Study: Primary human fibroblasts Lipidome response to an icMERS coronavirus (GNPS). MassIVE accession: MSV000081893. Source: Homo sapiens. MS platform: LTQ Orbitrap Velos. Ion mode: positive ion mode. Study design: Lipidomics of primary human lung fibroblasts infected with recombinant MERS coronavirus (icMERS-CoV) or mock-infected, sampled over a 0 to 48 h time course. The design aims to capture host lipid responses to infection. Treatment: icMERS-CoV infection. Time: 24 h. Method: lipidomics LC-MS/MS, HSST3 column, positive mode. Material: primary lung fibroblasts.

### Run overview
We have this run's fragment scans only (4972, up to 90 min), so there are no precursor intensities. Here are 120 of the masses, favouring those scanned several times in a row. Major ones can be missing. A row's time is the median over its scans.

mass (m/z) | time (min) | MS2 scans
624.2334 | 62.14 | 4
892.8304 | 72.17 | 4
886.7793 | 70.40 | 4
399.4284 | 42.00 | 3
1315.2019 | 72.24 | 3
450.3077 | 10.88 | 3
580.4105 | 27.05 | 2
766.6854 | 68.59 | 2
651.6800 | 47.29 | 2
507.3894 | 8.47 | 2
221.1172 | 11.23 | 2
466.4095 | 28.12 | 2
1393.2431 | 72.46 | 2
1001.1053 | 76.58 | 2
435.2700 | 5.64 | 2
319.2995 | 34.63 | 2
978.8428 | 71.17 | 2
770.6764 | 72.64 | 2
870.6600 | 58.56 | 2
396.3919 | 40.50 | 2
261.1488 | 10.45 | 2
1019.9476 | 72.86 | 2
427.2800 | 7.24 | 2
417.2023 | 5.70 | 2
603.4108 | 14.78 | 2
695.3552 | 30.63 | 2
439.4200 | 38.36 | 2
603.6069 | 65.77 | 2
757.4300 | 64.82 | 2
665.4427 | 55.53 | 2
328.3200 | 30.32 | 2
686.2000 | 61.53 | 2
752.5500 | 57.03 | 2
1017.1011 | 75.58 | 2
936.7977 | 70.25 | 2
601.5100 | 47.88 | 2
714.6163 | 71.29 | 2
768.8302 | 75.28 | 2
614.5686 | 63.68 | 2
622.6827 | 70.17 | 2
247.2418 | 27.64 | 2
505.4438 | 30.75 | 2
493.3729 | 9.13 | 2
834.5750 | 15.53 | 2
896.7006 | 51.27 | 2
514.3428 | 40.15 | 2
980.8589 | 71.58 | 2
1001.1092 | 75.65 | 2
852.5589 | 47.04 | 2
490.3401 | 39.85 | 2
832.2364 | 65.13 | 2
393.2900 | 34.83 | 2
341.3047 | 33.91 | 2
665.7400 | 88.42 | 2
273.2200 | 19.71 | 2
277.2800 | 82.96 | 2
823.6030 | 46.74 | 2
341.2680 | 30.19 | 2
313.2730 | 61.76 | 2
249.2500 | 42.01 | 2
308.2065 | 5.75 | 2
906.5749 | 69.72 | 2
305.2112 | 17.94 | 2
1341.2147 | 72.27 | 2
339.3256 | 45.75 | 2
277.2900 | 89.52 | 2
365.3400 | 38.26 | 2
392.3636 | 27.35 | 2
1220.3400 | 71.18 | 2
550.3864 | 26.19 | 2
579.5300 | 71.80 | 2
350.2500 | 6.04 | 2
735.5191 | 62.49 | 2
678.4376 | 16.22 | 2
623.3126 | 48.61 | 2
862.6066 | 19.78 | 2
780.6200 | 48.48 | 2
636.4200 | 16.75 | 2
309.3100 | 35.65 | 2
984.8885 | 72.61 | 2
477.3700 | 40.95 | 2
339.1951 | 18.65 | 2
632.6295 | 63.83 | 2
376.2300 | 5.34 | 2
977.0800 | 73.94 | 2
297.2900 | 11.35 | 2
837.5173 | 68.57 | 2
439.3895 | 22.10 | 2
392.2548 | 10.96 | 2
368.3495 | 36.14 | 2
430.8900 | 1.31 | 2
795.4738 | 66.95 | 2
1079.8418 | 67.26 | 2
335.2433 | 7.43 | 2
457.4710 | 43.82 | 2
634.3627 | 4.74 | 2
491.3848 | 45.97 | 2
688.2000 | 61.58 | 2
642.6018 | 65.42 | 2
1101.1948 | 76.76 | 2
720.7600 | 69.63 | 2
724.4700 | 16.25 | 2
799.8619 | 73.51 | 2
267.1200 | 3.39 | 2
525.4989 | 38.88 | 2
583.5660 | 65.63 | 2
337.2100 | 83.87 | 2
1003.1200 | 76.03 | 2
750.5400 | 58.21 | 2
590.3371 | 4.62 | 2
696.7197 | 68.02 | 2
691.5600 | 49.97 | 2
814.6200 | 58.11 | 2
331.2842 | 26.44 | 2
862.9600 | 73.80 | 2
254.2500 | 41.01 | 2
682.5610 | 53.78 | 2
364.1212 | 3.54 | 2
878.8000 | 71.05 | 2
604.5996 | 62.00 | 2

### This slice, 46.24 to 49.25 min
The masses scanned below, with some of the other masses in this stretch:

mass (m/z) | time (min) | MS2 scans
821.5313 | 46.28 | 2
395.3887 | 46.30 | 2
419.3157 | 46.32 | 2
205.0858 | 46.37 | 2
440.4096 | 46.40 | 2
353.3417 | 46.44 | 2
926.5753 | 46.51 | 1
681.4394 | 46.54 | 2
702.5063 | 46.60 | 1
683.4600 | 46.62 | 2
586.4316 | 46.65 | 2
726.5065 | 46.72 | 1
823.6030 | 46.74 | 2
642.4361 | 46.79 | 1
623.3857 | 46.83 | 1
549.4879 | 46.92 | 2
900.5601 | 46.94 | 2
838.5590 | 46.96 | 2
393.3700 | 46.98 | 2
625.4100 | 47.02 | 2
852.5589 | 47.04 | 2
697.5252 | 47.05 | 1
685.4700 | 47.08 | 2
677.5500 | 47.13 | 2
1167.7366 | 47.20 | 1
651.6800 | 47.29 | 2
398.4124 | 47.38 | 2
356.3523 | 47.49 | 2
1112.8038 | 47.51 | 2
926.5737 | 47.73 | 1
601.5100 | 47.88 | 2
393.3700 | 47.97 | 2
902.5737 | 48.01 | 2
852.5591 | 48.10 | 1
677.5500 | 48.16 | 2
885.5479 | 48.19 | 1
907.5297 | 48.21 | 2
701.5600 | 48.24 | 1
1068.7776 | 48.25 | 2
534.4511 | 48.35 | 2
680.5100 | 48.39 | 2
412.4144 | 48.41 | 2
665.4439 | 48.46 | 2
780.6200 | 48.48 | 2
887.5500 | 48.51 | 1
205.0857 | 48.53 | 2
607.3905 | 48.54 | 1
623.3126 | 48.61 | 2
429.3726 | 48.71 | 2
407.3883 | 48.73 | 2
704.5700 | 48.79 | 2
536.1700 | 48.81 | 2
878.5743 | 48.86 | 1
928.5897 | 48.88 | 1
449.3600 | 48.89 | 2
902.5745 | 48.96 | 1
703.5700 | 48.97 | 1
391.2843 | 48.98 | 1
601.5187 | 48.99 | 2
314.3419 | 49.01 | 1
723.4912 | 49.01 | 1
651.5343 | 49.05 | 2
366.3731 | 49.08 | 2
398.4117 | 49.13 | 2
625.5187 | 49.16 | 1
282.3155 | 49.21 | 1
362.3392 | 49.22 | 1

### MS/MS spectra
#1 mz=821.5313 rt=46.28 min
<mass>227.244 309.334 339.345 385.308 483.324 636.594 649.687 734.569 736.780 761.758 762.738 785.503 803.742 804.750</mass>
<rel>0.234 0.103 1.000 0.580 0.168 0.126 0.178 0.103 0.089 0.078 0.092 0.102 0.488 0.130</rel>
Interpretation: The ion is C46H78O10P+. This scan alone may not settle the call. Much of the strong signal is not assigned to this ion.

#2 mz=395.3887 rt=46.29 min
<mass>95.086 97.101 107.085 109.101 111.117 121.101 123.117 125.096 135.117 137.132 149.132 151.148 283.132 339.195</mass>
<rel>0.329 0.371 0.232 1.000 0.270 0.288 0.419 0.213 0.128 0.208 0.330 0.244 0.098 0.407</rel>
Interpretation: C26H51O2+; most likely C26H50O2 as [M+H]+. No structure assigned. Estimated probability 0.76.
Annotated peaks: 151.148 = C11H19+; 149.132 = C11H17+; 137.132 = C10H17+; 135.117 = C10H15+; 125.096 = C8H13O+; 123.117 = C9H15+; 121.101 = C9H13+; 111.117 = C8H15+; 109.101 = C8H13+; 107.085 = C8H11+; 97.101 = C7H13+; 95.086 = C7H11+

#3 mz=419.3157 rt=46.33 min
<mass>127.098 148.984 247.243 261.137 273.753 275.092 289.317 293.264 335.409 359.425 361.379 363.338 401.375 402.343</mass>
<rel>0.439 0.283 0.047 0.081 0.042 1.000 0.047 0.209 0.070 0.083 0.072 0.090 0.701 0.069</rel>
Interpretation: The ion is C26H43O4+. This scan alone may not settle the call.

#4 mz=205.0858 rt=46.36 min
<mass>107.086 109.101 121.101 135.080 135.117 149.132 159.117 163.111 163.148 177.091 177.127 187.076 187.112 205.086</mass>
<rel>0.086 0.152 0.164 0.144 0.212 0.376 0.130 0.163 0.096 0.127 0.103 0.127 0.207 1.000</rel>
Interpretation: The ion is C12H13O3+.

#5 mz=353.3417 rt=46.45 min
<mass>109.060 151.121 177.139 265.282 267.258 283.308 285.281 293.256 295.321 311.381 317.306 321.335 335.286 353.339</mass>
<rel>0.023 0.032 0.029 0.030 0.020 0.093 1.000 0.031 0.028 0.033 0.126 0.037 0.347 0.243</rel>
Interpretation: C23H45O2+; most likely C23H44O2 as [M+H]+. No structure assigned. This scan alone may not settle the call. Estimated probability 0.78.
Annotated peaks: 353.339 = C23H45O2+ precursor; 285.281 = C18H37O2+ loss of C5H8

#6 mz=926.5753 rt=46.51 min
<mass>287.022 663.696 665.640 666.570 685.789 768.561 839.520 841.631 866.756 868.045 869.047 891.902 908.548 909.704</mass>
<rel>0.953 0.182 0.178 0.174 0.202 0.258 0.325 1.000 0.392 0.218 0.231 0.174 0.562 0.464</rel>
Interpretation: Ion formula probably C49H85NO13P+. This ion alone may not settle the call.

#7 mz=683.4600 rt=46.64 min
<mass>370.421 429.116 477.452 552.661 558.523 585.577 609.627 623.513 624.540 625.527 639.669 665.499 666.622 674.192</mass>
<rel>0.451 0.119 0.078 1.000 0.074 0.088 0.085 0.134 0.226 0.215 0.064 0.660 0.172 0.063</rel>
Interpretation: Ion formula probably C40H63N2O7+. This ion alone may not settle the call. Much of the strong signal is not assigned to this ion.

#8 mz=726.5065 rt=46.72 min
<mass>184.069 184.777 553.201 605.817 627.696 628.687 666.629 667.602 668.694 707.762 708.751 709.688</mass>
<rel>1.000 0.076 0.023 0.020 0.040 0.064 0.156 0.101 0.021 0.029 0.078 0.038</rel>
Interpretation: Ion formula probably C40H73NO8P+. Much of the strong signal is not assigned to this ion.

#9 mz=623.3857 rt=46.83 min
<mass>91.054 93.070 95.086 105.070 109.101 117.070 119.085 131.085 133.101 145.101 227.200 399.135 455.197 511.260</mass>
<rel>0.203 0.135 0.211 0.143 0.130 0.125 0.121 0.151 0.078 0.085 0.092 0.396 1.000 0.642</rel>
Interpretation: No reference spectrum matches. Ranked ion formulas (unconfirmed): C45H51O2+, score 0.09.

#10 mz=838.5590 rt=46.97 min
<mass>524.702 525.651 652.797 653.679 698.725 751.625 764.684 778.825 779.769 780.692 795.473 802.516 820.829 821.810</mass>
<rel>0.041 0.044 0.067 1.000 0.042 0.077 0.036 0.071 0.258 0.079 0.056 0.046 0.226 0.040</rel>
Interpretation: The ion is C46H81NO10P+. This scan alone may not settle the call. Much of the strong signal is not assigned to this ion.

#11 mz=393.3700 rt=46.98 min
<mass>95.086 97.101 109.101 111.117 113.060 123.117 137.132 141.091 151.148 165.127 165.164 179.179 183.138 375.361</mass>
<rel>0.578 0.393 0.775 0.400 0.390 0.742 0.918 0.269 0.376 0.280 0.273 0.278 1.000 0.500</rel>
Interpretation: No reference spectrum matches. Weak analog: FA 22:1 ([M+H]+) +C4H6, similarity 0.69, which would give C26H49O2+. Ranked ion formulas (unconfirmed): C26H49O2+, score 0.87. If C26H49O2+: peaks explained: 375.361 C26H47O+, 183.138 C11H19O2+, 179.179 C13H23+, 165.164 C12H21+, 165.127 C11H17O+, 151.148 C11H19+, 141.091 C8H13O2+, 137.132 C10H17+, 123.117 C9H15+, 113.060 C6H9O2+, 111.117 C8H15+, 109.101 C8H13+, 97.101 C7H13+, 95.086 C7H11+. Mass differences fit H2O to 375.361.

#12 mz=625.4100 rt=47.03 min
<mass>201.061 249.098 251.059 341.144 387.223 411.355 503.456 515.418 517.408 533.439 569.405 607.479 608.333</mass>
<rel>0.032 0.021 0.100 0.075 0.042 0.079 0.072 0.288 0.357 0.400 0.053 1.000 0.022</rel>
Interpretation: Ion formula probably C38H57O7+. This ion alone may not settle the call. Much of the strong signal is not assigned to this ion.

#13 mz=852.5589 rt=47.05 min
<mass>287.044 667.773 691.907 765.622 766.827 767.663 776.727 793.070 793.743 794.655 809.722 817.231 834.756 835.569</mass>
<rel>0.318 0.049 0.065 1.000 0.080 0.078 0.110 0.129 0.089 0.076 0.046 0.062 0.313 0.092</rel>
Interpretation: Ion formula probably C43H83NO13P+. This ion alone may not settle the call. Much of the strong signal is not assigned to this ion.

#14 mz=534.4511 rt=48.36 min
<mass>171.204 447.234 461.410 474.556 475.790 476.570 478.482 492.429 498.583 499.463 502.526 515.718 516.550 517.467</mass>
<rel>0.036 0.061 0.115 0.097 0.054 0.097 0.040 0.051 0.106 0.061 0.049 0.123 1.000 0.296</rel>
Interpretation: Ion formula probably C33H60NO4+. This scan alone may not settle the call.

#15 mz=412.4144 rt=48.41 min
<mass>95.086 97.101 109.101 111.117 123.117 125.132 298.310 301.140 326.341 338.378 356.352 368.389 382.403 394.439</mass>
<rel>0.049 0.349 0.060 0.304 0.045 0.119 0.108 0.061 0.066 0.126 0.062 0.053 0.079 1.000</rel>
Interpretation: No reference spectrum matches. Formula: undetermined. Low-mass fragments fit 125.132 C9H17+, 111.117 C8H15+, 97.101 C7H13+.

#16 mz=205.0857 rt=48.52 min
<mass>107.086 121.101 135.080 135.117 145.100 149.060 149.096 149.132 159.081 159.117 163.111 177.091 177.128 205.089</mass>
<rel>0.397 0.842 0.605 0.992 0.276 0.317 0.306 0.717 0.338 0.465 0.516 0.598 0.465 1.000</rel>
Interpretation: The ion is C12H13O3+. Estimated probability 0.94.
Annotated peaks: 177.091 = C11H13O2+ loss of CO; 159.081 = C11H11O+ loss of CH2O2; 149.096 = C10H13O+ loss of C2O2; 149.060 = C9H9O2+ loss of C3H4O; 135.080 = C9H11O+ loss of C3H2O2; 121.101 = C9H13+ loss of C3O3; 107.086 = C8H11+ loss of C4H2O3

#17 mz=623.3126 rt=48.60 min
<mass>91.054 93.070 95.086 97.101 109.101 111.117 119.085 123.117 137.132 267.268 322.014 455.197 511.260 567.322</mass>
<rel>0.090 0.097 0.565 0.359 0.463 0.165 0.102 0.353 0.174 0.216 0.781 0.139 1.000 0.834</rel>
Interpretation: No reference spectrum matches. Formula: undetermined. Low-mass fragments fit 111.117 C8H15+, 97.101 C7H13+.

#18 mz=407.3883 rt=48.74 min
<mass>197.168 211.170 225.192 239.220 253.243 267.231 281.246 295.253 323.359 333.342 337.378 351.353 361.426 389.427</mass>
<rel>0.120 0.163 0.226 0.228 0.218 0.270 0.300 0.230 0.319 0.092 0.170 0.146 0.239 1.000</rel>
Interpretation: The ion is C27H51O2+. This scan alone may not settle the call. Much of the strong signal is not assigned to this ion.

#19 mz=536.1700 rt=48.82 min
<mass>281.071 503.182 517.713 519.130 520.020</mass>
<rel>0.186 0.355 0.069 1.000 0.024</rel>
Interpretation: Likely siloxane background ion. This scan alone may not settle the call. Estimated probability 0.93.

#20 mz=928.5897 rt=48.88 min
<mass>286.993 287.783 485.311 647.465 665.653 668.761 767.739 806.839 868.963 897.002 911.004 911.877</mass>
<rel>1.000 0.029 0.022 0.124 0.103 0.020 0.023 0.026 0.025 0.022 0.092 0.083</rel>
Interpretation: Tentatively the lipid PI 40:6 (C49H83O13P, [M+NH4]+). This scan alone may not settle the call. Estimated probability 0.69.
Annotated peaks: 665.653 = C47H85O+; 647.465 = C35H68O8P+; 286.993 = C10H8O8P+

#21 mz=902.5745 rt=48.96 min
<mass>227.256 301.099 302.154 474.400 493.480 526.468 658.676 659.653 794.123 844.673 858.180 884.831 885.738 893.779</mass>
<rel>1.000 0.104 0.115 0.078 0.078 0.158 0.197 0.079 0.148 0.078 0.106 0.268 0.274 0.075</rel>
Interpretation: Ion formula probably C47H85NO13P+. This ion alone may not settle the call. Much of the strong signal is not assigned to this ion.

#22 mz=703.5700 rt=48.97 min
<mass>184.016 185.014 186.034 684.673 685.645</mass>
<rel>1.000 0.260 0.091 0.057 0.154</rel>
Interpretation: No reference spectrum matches. Ranked ion formulas (unconfirmed): C39H80N2O6P+, score 0.08.

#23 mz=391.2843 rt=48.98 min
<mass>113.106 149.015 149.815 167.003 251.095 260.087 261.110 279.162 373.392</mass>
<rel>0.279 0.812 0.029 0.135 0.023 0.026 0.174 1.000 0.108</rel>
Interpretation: Ion formula probably C24H39O4+. This scan alone may not settle the call. Much of the strong signal is not assigned to this ion.

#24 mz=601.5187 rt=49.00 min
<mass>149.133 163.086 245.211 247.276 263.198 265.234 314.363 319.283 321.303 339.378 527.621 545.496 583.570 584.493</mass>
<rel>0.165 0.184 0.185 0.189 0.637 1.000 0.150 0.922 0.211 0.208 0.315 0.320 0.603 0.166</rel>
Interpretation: Ion formula probably C39H69O4+. This scan alone may not settle the call.

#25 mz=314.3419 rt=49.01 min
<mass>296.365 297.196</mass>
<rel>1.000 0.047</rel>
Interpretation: Ion formula probably C20H44NO+. This scan alone may not settle the call.

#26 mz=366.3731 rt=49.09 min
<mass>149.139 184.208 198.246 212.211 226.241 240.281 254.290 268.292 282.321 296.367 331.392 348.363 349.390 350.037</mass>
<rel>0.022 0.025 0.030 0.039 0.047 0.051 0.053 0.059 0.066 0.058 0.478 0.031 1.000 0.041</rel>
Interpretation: The ion is C24H48NO+. This scan alone may not settle the call. Much of the strong signal is not assigned to this ion.

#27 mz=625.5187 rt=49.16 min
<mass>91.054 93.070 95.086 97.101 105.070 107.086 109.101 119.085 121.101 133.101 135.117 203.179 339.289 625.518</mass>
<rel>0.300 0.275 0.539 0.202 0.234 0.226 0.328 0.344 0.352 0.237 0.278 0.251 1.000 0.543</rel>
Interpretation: C41H69O4+; most likely C41H70O5 as [M+H-H2O]+. No structure assigned. Estimated probability 0.92. Class: Glycerolipids. This scan alone may not settle the call.
Annotated peaks: 625.518 = C41H69O4+ precursor; 339.289 = C21H39O3+; 203.179 = C15H23+; 135.117 = C10H15+; 133.101 = C10H13+; 121.101 = C9H13+; 119.085 = C9H11+; 109.101 = C8H13+; 107.086 = C8H11+; 105.070 = C8H9+; 97.101 = C7H13+; 95.086 = C7H11+; 93.070 = C7H9+; 91.054 = C7H7+

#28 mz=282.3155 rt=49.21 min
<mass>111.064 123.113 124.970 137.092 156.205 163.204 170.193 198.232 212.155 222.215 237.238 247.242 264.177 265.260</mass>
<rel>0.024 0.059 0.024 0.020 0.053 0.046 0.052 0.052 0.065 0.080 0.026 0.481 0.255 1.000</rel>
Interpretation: Ion formula probably C19H40N+. This scan alone may not settle the call.

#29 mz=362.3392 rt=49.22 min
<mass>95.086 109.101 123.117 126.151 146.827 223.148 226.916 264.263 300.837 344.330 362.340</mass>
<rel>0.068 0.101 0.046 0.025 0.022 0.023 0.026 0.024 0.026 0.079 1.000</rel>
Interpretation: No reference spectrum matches. Ranked ion formulas (unconfirmed): C24H44NO+, score 0.86. The first would be C24H43NO as [M+H]+. If C24H44NO+: fragments: 344.330 C24H42N+, 123.117 C9H15+, 109.101 C8H13+, 95.086 C7H11+. Mass differences fit H2O to 344.330.

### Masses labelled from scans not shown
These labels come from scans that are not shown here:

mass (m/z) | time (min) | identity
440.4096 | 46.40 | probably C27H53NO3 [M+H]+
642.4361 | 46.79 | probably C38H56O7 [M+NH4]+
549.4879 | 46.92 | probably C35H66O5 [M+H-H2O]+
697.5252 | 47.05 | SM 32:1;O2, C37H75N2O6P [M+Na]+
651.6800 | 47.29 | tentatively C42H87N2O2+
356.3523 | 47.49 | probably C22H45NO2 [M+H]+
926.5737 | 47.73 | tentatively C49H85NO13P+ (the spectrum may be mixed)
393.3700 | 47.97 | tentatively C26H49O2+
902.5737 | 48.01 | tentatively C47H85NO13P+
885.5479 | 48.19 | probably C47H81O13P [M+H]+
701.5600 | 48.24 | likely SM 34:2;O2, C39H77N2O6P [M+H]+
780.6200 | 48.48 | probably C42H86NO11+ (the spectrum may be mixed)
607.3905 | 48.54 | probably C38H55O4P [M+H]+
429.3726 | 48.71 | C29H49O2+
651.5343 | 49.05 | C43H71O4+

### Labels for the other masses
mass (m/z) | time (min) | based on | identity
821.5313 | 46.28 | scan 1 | probably C46H78O10P+ (the spectrum may be mixed)
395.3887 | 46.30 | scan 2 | probably C26H50O2 [M+H]+
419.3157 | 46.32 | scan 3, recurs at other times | probably C26H43O4+ (perhaps background, or a peak's tail)
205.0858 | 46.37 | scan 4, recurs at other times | probably C12H13O3+ (perhaps background, or a peak's tail)
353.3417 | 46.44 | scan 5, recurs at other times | probably C23H44O2 [M+H]+ (perhaps background, or a peak's tail)
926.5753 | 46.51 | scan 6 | tentatively C49H85NO13P+
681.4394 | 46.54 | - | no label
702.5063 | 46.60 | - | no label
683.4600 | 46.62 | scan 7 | tentatively C40H63N2O7+ (the spectrum may be mixed)
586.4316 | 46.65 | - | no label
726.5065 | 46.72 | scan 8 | tentatively C40H73NO8P+ (the spectrum may be mixed)
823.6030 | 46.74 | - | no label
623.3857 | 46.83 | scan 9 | no label
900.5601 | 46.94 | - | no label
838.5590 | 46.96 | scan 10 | probably C46H81NO10P+ (the spectrum may be mixed)
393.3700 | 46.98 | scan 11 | no label
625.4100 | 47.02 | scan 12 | tentatively C38H57O7+ (the spectrum may be mixed)
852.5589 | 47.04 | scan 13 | tentatively C43H83NO13P+ (the spectrum may be mixed)
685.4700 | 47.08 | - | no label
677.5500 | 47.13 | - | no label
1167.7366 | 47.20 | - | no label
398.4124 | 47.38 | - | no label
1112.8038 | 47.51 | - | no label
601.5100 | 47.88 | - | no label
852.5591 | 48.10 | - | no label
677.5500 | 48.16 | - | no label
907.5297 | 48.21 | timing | probably [M+Na]+ of the molecule that gives 885.5479 (C47H81O13P)
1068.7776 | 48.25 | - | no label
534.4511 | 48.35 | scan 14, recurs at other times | tentatively C33H60NO4+ (perhaps background, or a peak's tail)
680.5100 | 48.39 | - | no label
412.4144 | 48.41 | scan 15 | no label
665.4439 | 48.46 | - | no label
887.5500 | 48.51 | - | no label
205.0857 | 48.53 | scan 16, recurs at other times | C12H13O3+ (perhaps background, or a peak's tail)
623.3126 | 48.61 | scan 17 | no label
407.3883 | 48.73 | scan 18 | probably C27H51O2+ (the spectrum may be mixed)
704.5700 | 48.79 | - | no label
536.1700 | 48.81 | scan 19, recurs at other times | probably a siloxane background ion (perhaps background, or a peak's tail)
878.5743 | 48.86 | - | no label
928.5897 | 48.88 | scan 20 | tentatively PI 40:6, C49H83O13P [M+NH4]+
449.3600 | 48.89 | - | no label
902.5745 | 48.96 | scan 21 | tentatively C47H85NO13P+ (the spectrum may be mixed)
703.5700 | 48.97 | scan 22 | no label
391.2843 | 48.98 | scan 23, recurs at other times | tentatively C24H39O4+ (the spectrum may be mixed) (perhaps background, or a peak's tail)
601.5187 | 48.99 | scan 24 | tentatively C39H69O4+
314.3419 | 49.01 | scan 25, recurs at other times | tentatively C20H44NO+ (perhaps background, or a peak's tail)
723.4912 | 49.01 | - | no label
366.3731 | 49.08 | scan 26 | probably C24H48NO+ (the spectrum may be mixed)
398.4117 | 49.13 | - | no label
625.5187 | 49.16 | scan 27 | probably C41H70O5 [M+H-H2O]+
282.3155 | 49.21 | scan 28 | tentatively C19H40N+
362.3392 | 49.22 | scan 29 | no label

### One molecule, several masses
- At 48.19 min, 2 masses probably come from one molecule, C47H81O13P: 885.5479 [M+H]+ and 907.5297 [M+Na]+.